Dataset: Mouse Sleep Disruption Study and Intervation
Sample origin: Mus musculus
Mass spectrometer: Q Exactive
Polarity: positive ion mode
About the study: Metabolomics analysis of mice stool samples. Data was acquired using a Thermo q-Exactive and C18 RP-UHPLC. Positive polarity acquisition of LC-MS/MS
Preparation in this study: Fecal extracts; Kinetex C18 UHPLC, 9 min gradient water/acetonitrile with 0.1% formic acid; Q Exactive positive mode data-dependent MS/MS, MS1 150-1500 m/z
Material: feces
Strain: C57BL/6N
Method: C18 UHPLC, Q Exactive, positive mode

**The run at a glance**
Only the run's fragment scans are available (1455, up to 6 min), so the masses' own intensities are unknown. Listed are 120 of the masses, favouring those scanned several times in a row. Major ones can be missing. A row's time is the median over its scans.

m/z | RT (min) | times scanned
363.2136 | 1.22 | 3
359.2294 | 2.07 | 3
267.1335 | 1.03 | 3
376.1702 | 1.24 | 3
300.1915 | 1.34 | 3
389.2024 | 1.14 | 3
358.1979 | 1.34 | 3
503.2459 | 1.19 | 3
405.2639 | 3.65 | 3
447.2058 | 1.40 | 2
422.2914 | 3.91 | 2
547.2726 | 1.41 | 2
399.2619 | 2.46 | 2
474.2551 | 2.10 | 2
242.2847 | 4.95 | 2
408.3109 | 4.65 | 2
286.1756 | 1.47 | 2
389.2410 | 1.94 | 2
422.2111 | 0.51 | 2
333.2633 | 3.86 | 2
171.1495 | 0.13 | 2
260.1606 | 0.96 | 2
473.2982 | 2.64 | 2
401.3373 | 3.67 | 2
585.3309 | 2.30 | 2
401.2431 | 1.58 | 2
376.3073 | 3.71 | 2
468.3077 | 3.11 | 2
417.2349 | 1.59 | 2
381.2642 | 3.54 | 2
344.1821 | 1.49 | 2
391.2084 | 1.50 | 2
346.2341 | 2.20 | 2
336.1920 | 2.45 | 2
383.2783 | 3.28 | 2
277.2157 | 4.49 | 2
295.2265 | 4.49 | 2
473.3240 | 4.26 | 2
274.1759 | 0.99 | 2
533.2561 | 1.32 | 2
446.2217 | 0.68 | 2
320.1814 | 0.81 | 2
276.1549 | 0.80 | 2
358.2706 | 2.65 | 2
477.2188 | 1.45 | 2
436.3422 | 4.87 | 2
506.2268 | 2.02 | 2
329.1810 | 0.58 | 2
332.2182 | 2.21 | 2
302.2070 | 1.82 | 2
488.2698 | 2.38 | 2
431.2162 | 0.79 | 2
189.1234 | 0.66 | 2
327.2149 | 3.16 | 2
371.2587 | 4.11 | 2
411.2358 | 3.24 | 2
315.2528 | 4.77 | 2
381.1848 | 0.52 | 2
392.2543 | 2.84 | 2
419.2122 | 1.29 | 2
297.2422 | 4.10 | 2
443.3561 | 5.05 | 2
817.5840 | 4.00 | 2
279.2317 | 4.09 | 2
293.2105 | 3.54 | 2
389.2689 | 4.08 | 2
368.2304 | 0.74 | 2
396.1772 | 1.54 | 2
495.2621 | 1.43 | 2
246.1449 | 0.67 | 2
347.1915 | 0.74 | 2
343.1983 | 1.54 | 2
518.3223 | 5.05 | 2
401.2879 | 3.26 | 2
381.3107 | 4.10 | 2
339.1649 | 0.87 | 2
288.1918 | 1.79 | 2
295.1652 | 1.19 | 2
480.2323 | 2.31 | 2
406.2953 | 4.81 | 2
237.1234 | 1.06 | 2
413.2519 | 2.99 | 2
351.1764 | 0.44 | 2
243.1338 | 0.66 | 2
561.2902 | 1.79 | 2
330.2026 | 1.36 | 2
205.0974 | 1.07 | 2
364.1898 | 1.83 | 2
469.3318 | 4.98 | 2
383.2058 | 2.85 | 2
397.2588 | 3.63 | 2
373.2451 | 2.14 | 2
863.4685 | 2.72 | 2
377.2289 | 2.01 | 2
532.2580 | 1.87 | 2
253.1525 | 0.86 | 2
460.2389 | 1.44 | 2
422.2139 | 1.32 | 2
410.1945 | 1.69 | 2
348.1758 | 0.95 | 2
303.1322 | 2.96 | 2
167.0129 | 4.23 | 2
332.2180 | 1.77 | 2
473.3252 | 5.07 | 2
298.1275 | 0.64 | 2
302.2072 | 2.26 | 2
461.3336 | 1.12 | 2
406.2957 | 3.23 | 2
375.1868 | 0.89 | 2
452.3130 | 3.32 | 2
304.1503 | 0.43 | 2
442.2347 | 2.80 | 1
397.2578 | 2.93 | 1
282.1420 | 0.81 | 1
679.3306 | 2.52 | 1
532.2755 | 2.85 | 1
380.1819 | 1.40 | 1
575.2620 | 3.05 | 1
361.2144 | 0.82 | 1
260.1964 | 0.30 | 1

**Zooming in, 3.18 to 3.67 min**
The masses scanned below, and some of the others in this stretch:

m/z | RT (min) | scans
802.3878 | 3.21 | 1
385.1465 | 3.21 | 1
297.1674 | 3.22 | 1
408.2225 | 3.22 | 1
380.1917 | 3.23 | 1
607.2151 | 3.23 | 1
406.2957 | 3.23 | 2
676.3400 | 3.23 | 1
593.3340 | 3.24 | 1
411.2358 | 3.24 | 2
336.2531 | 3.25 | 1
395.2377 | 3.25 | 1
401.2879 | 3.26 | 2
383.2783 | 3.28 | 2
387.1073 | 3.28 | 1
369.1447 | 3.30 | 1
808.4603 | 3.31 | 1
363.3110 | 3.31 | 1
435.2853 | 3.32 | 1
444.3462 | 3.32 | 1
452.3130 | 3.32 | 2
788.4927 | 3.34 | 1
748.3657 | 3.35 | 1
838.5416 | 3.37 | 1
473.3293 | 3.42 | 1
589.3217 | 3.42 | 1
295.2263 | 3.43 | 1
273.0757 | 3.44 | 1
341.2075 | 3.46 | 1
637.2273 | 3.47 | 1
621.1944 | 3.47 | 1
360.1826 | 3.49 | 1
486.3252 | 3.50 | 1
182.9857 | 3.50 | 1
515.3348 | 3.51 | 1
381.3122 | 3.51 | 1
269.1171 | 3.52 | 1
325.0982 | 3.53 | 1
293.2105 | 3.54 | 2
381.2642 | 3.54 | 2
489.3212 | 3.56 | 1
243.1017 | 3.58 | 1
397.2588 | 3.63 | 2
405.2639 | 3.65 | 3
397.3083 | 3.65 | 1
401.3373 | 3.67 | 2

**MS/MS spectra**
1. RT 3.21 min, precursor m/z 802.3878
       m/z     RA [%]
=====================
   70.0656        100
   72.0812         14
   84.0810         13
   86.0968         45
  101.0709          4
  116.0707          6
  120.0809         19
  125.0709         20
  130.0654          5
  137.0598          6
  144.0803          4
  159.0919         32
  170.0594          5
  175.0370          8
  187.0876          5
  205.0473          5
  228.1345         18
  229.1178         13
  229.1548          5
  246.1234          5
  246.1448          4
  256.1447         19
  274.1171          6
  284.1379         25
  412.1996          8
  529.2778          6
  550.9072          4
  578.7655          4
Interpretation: Likely formula C40H51N9O9 ([M+H]+, ion C40H52N9O9+).
Candidates for C40H51N9O9 [M+H]+, with the chance of each: CC(C)C(NC(=O)C(CCC(N)=O)NC(=O)C(Cc1c[nH]c2ccccc12)NC(=O)C1CCCN1C(=O)C(Cc1c[nH]c2ccccc12)NC(=O)C(N)CO)C(=O)O (in silico) 12%; something else 88%
Peaks: 274.1171 C10H12N9O+; 256.1447 C15H18N3O+; 246.1448 C10H20N3O4+; 246.1234 C13H16N3O2+; 229.1548 C11H21N2O3+; 229.1178 C10H17N2O4+; 228.1345 C10H18N3O3+; 205.0473 C7H5N6O2+; 187.0876 C11H11N2O+; 170.0594 C11H8NO+; 159.0919 C10H11N2+; 144.0803 C10H10N+; 137.0598 C8H9O2+; 130.0654 C9H8N+; 125.0709 C6H9N2O+; 116.0707 C5H10NO2+; 101.0709 C4H9N2O+; 86.0968 C5H12N+; 84.0810 C5H10N+; 72.0812 C4H10N+; 70.0656 C4H8N+

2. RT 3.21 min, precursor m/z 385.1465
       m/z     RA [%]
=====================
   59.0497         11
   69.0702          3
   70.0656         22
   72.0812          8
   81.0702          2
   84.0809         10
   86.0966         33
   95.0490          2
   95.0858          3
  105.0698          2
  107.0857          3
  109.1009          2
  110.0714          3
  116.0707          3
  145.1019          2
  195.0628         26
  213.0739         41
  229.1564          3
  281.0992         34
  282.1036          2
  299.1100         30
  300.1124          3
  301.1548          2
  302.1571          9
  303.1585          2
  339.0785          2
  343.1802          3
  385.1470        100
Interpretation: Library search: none. No confident formula. Fragments with one fitting formula: 145.1019 C11H13+, 116.0707 C5H10NO2+, 109.1009 C8H13+, 107.0857 C8H11+, 105.0698 C8H9+, 95.0858 C7H11+, 86.0966 C5H12N+, 84.0809 C5H10N+, 81.0702 C6H9+, 72.0812 C4H10N+, 70.0656 C4H8N+, 69.0702 C5H9+, 59.0497 C3H7O+. Possible markers: 86.0966 (leucine or isoleucine immonium), 84.0809 (lysine or pipecolate immonium), 70.0656 (proline immonium).

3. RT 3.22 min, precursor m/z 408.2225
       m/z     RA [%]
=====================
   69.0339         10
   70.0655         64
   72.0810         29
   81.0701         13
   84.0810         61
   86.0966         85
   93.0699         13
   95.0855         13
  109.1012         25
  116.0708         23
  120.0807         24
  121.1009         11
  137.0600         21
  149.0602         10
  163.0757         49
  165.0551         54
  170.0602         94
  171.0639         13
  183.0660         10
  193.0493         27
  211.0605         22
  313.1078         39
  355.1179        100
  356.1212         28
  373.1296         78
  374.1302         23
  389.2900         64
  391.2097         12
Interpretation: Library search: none. No confident formula. Fragments with one fitting formula: 121.1009 C9H13+, 116.0708 C5H10NO2+, 109.1012 C8H13+, 95.0855 C7H11+, 93.0699 C7H9+, 86.0966 C5H12N+, 84.0810 C5H10N+, 81.0701 C6H9+, 72.0810 C4H10N+, 70.0655 C4H8N+, 69.0339 C4H5O+. Possible markers: 86.0966 (leucine or isoleucine immonium), 84.0810 (lysine or pipecolate immonium), 70.0655 (proline immonium).

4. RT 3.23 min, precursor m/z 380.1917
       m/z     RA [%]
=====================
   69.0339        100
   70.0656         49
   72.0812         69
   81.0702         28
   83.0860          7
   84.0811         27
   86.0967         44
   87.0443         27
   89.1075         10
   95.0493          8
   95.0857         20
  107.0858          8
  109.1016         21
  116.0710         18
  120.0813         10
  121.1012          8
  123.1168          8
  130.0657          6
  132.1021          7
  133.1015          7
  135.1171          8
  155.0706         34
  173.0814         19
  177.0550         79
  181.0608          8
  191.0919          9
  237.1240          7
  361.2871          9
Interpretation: Best ion formula, uncertain: C16H30NO9+. This ion alone may not settle the call.
Peaks: 191.0919 C8H15O5+ (C8H15NO4 lost); 177.0550 C10H9O3+; 173.0814 C8H13O4+; 155.0706 C8H11O3+; 135.1171 C10H15+; 133.1015 C10H13+; 123.1168 C9H15+; 121.1012 C9H13+; 109.1016 C8H13+; 107.0858 C8H11+; 95.0857 C7H11+; 95.0493 C6H7O+; 87.0443 C4H7O2+; 83.0860 C6H11+; 81.0702 C6H9+; 69.0339 C4H5O+

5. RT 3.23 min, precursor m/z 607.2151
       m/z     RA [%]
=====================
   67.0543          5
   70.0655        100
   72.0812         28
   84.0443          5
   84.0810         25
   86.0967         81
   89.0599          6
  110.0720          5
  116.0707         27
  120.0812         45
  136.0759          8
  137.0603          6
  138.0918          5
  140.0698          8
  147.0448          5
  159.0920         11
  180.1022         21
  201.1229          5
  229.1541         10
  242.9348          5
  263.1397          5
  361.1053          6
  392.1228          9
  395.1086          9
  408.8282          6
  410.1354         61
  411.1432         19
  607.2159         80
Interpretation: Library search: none. No confident formula. Fragments with one fitting formula: 159.0920 C10H11N2+, 116.0707 C5H10NO2+, 89.0599 C4H9O2+, 86.0967 C5H12N+, 84.0810 C5H10N+, 84.0443 C4H6NO+, 72.0812 C4H10N+, 70.0655 C4H8N+, 67.0543 C5H7+. Possible markers: 86.0967 (leucine or isoleucine immonium), 84.0810 (lysine or pipecolate immonium), 70.0655 (proline immonium).

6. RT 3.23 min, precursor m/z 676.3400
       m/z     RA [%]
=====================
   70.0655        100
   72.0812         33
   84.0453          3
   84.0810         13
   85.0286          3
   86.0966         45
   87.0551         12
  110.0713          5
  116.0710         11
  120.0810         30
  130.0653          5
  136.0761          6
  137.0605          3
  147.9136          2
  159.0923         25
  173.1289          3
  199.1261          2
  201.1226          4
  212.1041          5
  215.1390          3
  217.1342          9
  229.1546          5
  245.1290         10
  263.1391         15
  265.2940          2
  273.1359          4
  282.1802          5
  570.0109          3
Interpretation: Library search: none. Ranked ion formulas (unconfirmed): C29H50N5O13+ 0.08. Fragments with one fitting formula: 136.0761 C8H10NO+, 130.0653 C9H8N+, 116.0710 C5H10NO2+, 87.0551 C3H7N2O+, 86.0966 C5H12N+, 84.0810 C5H10N+, 72.0812 C4H10N+, 70.0655 C4H8N+. Possible markers: 86.0966 (leucine or isoleucine immonium), 70.0655 (proline immonium).

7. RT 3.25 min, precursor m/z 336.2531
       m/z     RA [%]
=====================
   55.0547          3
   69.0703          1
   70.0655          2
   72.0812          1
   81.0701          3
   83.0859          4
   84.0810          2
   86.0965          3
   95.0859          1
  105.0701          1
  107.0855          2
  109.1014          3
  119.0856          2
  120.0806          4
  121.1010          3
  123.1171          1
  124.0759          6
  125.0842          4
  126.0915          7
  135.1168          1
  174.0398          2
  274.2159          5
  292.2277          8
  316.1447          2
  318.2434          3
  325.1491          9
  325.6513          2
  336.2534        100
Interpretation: Composition C20H34NO3+; not identified further.
Peaks: 336.2534 precursor; 318.2434 C20H32NO2+ (H2O lost); 292.2277 C18H30NO2+ (C2H4O lost); 274.2159 C18H28NO+ (C2H6O2 lost); 135.1168 C10H15+; 126.0915 C7H12NO+; 124.0759 C7H10NO+; 123.1171 C9H15+; 121.1010 C9H13+; 119.0856 C9H11+; 109.1014 C8H13+; 107.0855 C8H11+; 105.0701 C8H9+; 95.0859 C7H11+; 86.0965 C5H12N+; 84.0810 C5H10N+; 83.0859 C6H11+; 81.0701 C6H9+; 72.0812 C4H10N+; 70.0655 C4H8N+; 69.0703 C5H9+; 55.0547 C4H7+

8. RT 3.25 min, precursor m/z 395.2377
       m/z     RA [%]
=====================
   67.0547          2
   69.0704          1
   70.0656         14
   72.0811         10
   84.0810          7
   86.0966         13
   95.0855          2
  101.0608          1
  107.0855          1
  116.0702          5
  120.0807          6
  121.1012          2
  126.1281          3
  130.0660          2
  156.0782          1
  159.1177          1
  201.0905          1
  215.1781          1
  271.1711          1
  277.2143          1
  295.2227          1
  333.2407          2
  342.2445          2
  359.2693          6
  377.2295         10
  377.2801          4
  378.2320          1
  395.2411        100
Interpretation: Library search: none. Ranked ion formulas (unconfirmed): C17H35N2O8+ 0.49. Fragments with one fitting formula: 159.1177 C12H15+, 130.0660 C9H8N+, 126.1281 C8H16N+, 121.1012 C9H13+, 116.0702 C5H10NO2+, 107.0855 C8H11+, 101.0608 C5H9O2+, 95.0855 C7H11+, 86.0966 C5H12N+, 84.0810 C5H10N+, 72.0811 C4H10N+, 70.0656 C4H8N+, 69.0704 C5H9+, 67.0547 C5H7+. Possible markers: 86.0966 (leucine or isoleucine immonium), 84.0810 (lysine or pipecolate immonium), 70.0656 (proline immonium).

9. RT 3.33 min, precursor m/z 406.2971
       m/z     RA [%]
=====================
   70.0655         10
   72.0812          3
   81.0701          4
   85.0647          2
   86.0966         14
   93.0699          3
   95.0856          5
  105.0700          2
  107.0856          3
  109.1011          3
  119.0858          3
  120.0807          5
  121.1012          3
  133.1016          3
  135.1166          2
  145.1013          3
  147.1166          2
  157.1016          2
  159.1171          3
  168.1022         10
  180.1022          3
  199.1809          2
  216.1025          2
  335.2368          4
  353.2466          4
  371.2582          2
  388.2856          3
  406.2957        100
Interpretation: Best ion formula, uncertain: C24H40NO4+. A better scan would help confirm this.
Candidates for C24H36O4 [M+NH4]+, with the chance of each: CC1(O)CCC2(C)C(CCC3C2CCC2(C)C(C4=CC(=O)OC4)CCC32O)C1 4%; 3,6-Diketocholanic acid, CC(CCC(=O)O)C1CCC2C3CC(=O)C4CC(=O)CCC4(C)C3CCC12C 3%; CC12CCC(O)CC1CCC1C2CCC2(C)C(C3=COC(=O)CC3)CCC12O 3%; something else 90%
Peaks: 406.2957 precursor; 388.2856 C24H38NO3+ (H2O lost); 371.2582 C24H35O3+ (H2O + NH3 lost); 353.2466 C24H33O2+ (2 H2O + NH3 lost); 335.2368 C24H31O+; 216.1025 C13H14NO2+; 180.1022 C10H14NO2+; 168.1022 C9H14NO2+; 159.1171 C12H15+; 157.1016 C12H13+; 147.1166 C11H15+; 145.1013 C11H13+; 135.1166 C10H15+; 133.1016 C10H13+; 121.1012 C9H13+; 119.0858 C9H11+; 109.1011 C8H13+; 107.0856 C8H11+; 105.0700 C8H9+; 95.0856 C7H11+; 93.0699 C7H9+; 86.0966 C5H12N+; 85.0647 C5H9O+; 81.0701 C6H9+; 72.0812 C4H10N+; 70.0655 C4H8N+

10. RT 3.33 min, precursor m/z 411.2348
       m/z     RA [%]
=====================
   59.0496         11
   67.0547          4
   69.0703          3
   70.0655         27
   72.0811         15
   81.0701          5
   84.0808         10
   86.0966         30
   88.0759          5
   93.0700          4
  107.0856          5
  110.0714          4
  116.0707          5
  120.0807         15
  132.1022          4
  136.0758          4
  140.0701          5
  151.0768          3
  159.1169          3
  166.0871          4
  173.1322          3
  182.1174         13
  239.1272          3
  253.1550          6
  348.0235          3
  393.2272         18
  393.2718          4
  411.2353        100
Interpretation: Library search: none. No confident formula. Fragments with one fitting formula: 173.1322 C13H17+, 159.1169 C12H15+, 116.0707 C5H10NO2+, 107.0856 C8H11+, 93.0700 C7H9+, 88.0759 C4H10NO+, 86.0966 C5H12N+, 84.0808 C5H10N+, 81.0701 C6H9+, 72.0811 C4H10N+, 70.0655 C4H8N+, 69.0703 C5H9+, 67.0547 C5H7+, 59.0496 C3H7O+. Possible markers: 86.0966 (leucine or isoleucine immonium), 84.0808 (lysine or pipecolate immonium), 70.0655 (proline immonium).

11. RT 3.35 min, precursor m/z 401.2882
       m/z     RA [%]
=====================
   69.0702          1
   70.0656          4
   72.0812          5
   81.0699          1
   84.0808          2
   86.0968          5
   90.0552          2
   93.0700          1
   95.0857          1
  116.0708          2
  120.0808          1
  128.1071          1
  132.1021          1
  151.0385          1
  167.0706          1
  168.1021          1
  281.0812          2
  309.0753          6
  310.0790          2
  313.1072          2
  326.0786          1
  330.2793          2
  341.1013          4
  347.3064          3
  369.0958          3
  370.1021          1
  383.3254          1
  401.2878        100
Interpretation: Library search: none. No confident formula. Fragments with one fitting formula: 116.0708 C5H10NO2+, 95.0857 C7H11+, 93.0700 C7H9+, 90.0552 C3H8NO2+, 86.0968 C5H12N+, 84.0808 C5H10N+, 81.0699 C6H9+, 72.0812 C4H10N+, 70.0656 C4H8N+, 69.0702 C5H9+. Possible markers: 86.0968 (leucine or isoleucine immonium), 84.0808 (lysine or pipecolate immonium), 70.0656 (proline immonium).

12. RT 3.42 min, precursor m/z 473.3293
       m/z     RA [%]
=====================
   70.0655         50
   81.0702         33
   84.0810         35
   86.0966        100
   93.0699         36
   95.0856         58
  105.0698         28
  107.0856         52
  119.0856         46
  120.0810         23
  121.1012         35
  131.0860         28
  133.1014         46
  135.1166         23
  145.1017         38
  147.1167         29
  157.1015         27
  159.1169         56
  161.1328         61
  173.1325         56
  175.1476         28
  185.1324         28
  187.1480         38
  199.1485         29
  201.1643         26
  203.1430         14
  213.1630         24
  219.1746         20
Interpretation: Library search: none. No confident formula. Fragments with one fitting formula: 173.1325 C13H17+, 161.1328 C12H17+, 159.1169 C12H15+, 157.1015 C12H13+, 147.1167 C11H15+, 145.1017 C11H13+, 135.1166 C10H15+, 133.1014 C10H13+, 131.0860 C10H11+, 121.1012 C9H13+, 119.0856 C9H11+, 107.0856 C8H11+, 105.0698 C8H9+, 95.0856 C7H11+, 93.0699 C7H9+, 86.0966 C5H12N+, 84.0810 C5H10N+, 81.0702 C6H9+, 70.0655 C4H8N+. Possible markers: 86.0966 (leucine or isoleucine immonium), 84.0810 (lysine or pipecolate immonium), 70.0655 (proline immonium).

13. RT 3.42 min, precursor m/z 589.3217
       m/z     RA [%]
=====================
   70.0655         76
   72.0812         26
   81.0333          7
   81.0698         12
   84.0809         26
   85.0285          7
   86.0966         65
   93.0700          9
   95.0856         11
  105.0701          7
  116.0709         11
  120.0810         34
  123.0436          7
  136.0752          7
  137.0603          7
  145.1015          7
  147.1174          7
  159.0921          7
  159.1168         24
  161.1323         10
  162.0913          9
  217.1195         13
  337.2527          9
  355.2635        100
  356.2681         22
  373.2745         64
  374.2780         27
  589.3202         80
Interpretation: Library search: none. No confident formula. Fragments with one fitting formula: 161.1323 C12H17+, 159.1168 C12H15+, 159.0921 C10H11N2+, 147.1174 C11H15+, 145.1015 C11H13+, 116.0709 C5H10NO2+, 105.0701 C8H9+, 95.0856 C7H11+, 93.0700 C7H9+, 86.0966 C5H12N+, 85.0285 C4H5O2+, 84.0809 C5H10N+, 81.0698 C6H9+, 72.0812 C4H10N+, 70.0655 C4H8N+. Possible markers: 86.0966 (leucine or isoleucine immonium), 84.0809 (lysine or pipecolate immonium), 70.0655 (proline immonium).

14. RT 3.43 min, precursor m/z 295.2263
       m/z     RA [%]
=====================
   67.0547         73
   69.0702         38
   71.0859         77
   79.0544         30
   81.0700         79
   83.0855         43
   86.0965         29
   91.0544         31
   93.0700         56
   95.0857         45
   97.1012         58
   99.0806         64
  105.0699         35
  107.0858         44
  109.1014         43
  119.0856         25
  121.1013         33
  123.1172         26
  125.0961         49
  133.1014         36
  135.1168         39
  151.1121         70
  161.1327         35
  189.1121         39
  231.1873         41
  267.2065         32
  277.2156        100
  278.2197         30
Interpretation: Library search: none. No confident formula. Precursor loses H2O to 277.2156. Fragments with one fitting formula: 161.1327 C12H17+, 135.1168 C10H15+, 133.1014 C10H13+, 123.1172 C9H15+, 121.1013 C9H13+, 119.0856 C9H11+, 109.1014 C8H13+, 107.0858 C8H11+, 105.0699 C8H9+, 97.1012 C7H13+, 95.0857 C7H11+, 93.0700 C7H9+, 91.0544 C7H7+, 86.0965 C5H12N+, 83.0855 C6H11+, 81.0700 C6H9+, 79.0544 C6H7+, 71.0859 C5H11+, 69.0702 C5H9+, 67.0547 C5H7+. Possible markers: 91.0544 (benzyl or tropylium), 86.0965 (leucine or isoleucine immonium).

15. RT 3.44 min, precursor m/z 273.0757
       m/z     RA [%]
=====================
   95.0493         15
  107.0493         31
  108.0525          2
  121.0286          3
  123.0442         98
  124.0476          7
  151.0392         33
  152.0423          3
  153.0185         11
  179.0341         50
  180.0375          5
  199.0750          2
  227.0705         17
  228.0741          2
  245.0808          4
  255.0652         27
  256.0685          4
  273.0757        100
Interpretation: [M+H]+ of C15H12O5; best candidate, uncertain: BIDD:ER0071, O=C1c2c(O)cc(O)cc2OCC1c1ccc(O)cc1.
Candidates for C15H12O5 [M+H]+, with the chance of each: BIDD:ER0071, O=C1c2c(O)cc(O)cc2OCC1c1ccc(O)cc1 53%; 6-Hydroxydihydrodaidzein, O=C1c2cc(O)c(O)cc2OCC1c1ccc(O)cc1 18%; 8-Hydroxydihydrodaidzein, O=C1c2ccc(O)c(O)c2OCC1c1ccc(O)cc1 5%; 7,8-dihydroxy-3-(4-hydroxyphenyl)-3,4-dihydrochromen-2-one, O=C1Oc2c(ccc(O)c2O)CC1c1ccc(O)cc1 4%; something else 20%
Peaks: 273.0757 precursor; 255.0652 C15H11O4+ (H2O lost); 245.0808 C14H13O4+ (CO lost); 227.0705 C14H11O3+ (CH2O2 lost); 179.0341 C9H7O4+ (C6H6O lost); 153.0185 C7H5O4+ (C8H8O lost); 151.0392 C8H7O3+ (C7H6O2 lost); 123.0442 C7H7O2+ (C8H6O3 lost); 107.0493 C7H7O+ (C8H6O4 lost); 95.0493 C6H7O+ (C9H6O4 lost)

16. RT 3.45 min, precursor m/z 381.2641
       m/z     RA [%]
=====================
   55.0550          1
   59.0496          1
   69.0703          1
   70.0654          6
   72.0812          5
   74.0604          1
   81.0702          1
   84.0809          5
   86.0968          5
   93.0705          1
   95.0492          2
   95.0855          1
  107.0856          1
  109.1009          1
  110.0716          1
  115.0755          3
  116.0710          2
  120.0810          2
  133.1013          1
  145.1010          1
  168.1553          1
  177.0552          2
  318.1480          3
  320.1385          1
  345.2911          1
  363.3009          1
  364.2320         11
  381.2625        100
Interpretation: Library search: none. No confident formula. Fragments with one fitting formula: 145.1010 C11H13+, 133.1013 C10H13+, 116.0710 C5H10NO2+, 109.1009 C8H13+, 107.0856 C8H11+, 95.0855 C7H11+, 93.0705 C7H9+, 86.0968 C5H12N+, 84.0809 C5H10N+, 81.0702 C6H9+, 74.0604 C3H8NO+, 72.0812 C4H10N+, 70.0654 C4H8N+, 69.0703 C5H9+, 59.0496 C3H7O+, 55.0550 C4H7+. Possible markers: 86.0968 (leucine or isoleucine immonium), 84.0809 (lysine or pipecolate immonium), 70.0654 (proline immonium).

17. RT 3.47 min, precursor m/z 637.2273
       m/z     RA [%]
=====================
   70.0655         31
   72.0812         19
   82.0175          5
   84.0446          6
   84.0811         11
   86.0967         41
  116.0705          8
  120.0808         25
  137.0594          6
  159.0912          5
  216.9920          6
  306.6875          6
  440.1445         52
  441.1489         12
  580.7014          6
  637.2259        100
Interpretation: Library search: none. No confident formula. Fragments with one fitting formula: 159.0912 C10H11N2+, 116.0705 C5H10NO2+, 86.0967 C5H12N+, 84.0811 C5H10N+, 84.0446 C4H6NO+, 72.0812 C4H10N+, 70.0655 C4H8N+. Possible markers: 86.0967 (leucine or isoleucine immonium), 84.0811 (lysine or pipecolate immonium), 70.0655 (proline immonium).

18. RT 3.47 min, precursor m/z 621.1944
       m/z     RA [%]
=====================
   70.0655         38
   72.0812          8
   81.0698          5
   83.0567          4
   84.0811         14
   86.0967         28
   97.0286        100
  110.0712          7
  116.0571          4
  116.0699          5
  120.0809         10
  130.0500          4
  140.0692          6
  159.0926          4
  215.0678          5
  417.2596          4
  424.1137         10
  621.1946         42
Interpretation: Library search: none. No confident formula. Fragments with one fitting formula: 110.0712 C5H8N3+, 86.0967 C5H12N+, 84.0811 C5H10N+, 81.0698 C6H9+, 72.0812 C4H10N+, 70.0655 C4H8N+. Possible markers: 86.0967 (leucine or isoleucine immonium), 70.0655 (proline immonium).

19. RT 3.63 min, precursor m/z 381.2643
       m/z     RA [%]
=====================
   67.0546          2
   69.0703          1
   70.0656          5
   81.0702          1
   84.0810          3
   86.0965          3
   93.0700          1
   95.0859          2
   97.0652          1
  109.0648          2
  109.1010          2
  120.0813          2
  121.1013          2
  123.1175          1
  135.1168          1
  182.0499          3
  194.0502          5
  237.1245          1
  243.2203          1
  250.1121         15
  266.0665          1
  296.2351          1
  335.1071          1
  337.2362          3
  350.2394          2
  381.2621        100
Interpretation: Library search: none. No confident formula. Fragments with one fitting formula: 135.1168 C10H15+, 123.1175 C9H15+, 121.1013 C9H13+, 109.1010 C8H13+, 97.0652 C6H9O+, 95.0859 C7H11+, 93.0700 C7H9+, 86.0965 C5H12N+, 84.0810 C5H10N+, 81.0702 C6H9+, 70.0656 C4H8N+, 69.0703 C5H9+, 67.0546 C5H7+. Possible markers: 86.0965 (leucine or isoleucine immonium), 84.0810 (lysine or pipecolate immonium), 70.0656 (proline immonium).

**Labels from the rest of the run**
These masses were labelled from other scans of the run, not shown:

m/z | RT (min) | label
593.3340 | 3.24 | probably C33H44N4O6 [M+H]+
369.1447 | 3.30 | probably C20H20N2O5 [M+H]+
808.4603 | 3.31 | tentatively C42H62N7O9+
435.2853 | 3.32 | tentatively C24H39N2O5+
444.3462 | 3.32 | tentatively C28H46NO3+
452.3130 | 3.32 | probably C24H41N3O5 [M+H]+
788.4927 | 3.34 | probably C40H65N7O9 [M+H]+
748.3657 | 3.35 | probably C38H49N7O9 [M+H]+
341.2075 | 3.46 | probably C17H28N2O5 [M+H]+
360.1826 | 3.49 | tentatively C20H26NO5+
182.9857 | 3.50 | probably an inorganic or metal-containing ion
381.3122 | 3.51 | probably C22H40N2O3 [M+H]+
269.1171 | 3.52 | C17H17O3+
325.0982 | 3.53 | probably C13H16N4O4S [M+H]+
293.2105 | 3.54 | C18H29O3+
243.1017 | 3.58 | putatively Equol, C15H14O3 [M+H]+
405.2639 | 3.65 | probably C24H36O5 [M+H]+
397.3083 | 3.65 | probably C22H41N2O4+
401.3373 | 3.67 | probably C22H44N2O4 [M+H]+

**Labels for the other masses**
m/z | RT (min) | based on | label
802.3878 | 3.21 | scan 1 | probably C40H51N9O9 [M+H]+
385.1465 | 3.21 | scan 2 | unknown
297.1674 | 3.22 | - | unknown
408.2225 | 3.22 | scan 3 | unknown
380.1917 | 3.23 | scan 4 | tentatively C16H30NO9+
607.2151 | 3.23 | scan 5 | unknown
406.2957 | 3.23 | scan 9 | tentatively C24H40NO4+
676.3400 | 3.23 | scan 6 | unknown
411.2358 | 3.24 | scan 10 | unknown
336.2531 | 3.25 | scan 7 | C20H34NO3+
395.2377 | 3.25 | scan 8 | unknown
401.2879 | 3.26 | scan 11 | unknown
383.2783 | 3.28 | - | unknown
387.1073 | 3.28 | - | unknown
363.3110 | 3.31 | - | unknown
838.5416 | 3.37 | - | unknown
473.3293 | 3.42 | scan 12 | unknown
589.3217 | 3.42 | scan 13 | unknown
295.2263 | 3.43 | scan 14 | unknown
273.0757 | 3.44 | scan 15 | tentatively BIDD:ER0071, C15H12O5 [M+H]+
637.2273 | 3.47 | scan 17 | unknown
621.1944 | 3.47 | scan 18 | unknown
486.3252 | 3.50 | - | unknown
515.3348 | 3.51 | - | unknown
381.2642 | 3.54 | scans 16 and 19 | unknown
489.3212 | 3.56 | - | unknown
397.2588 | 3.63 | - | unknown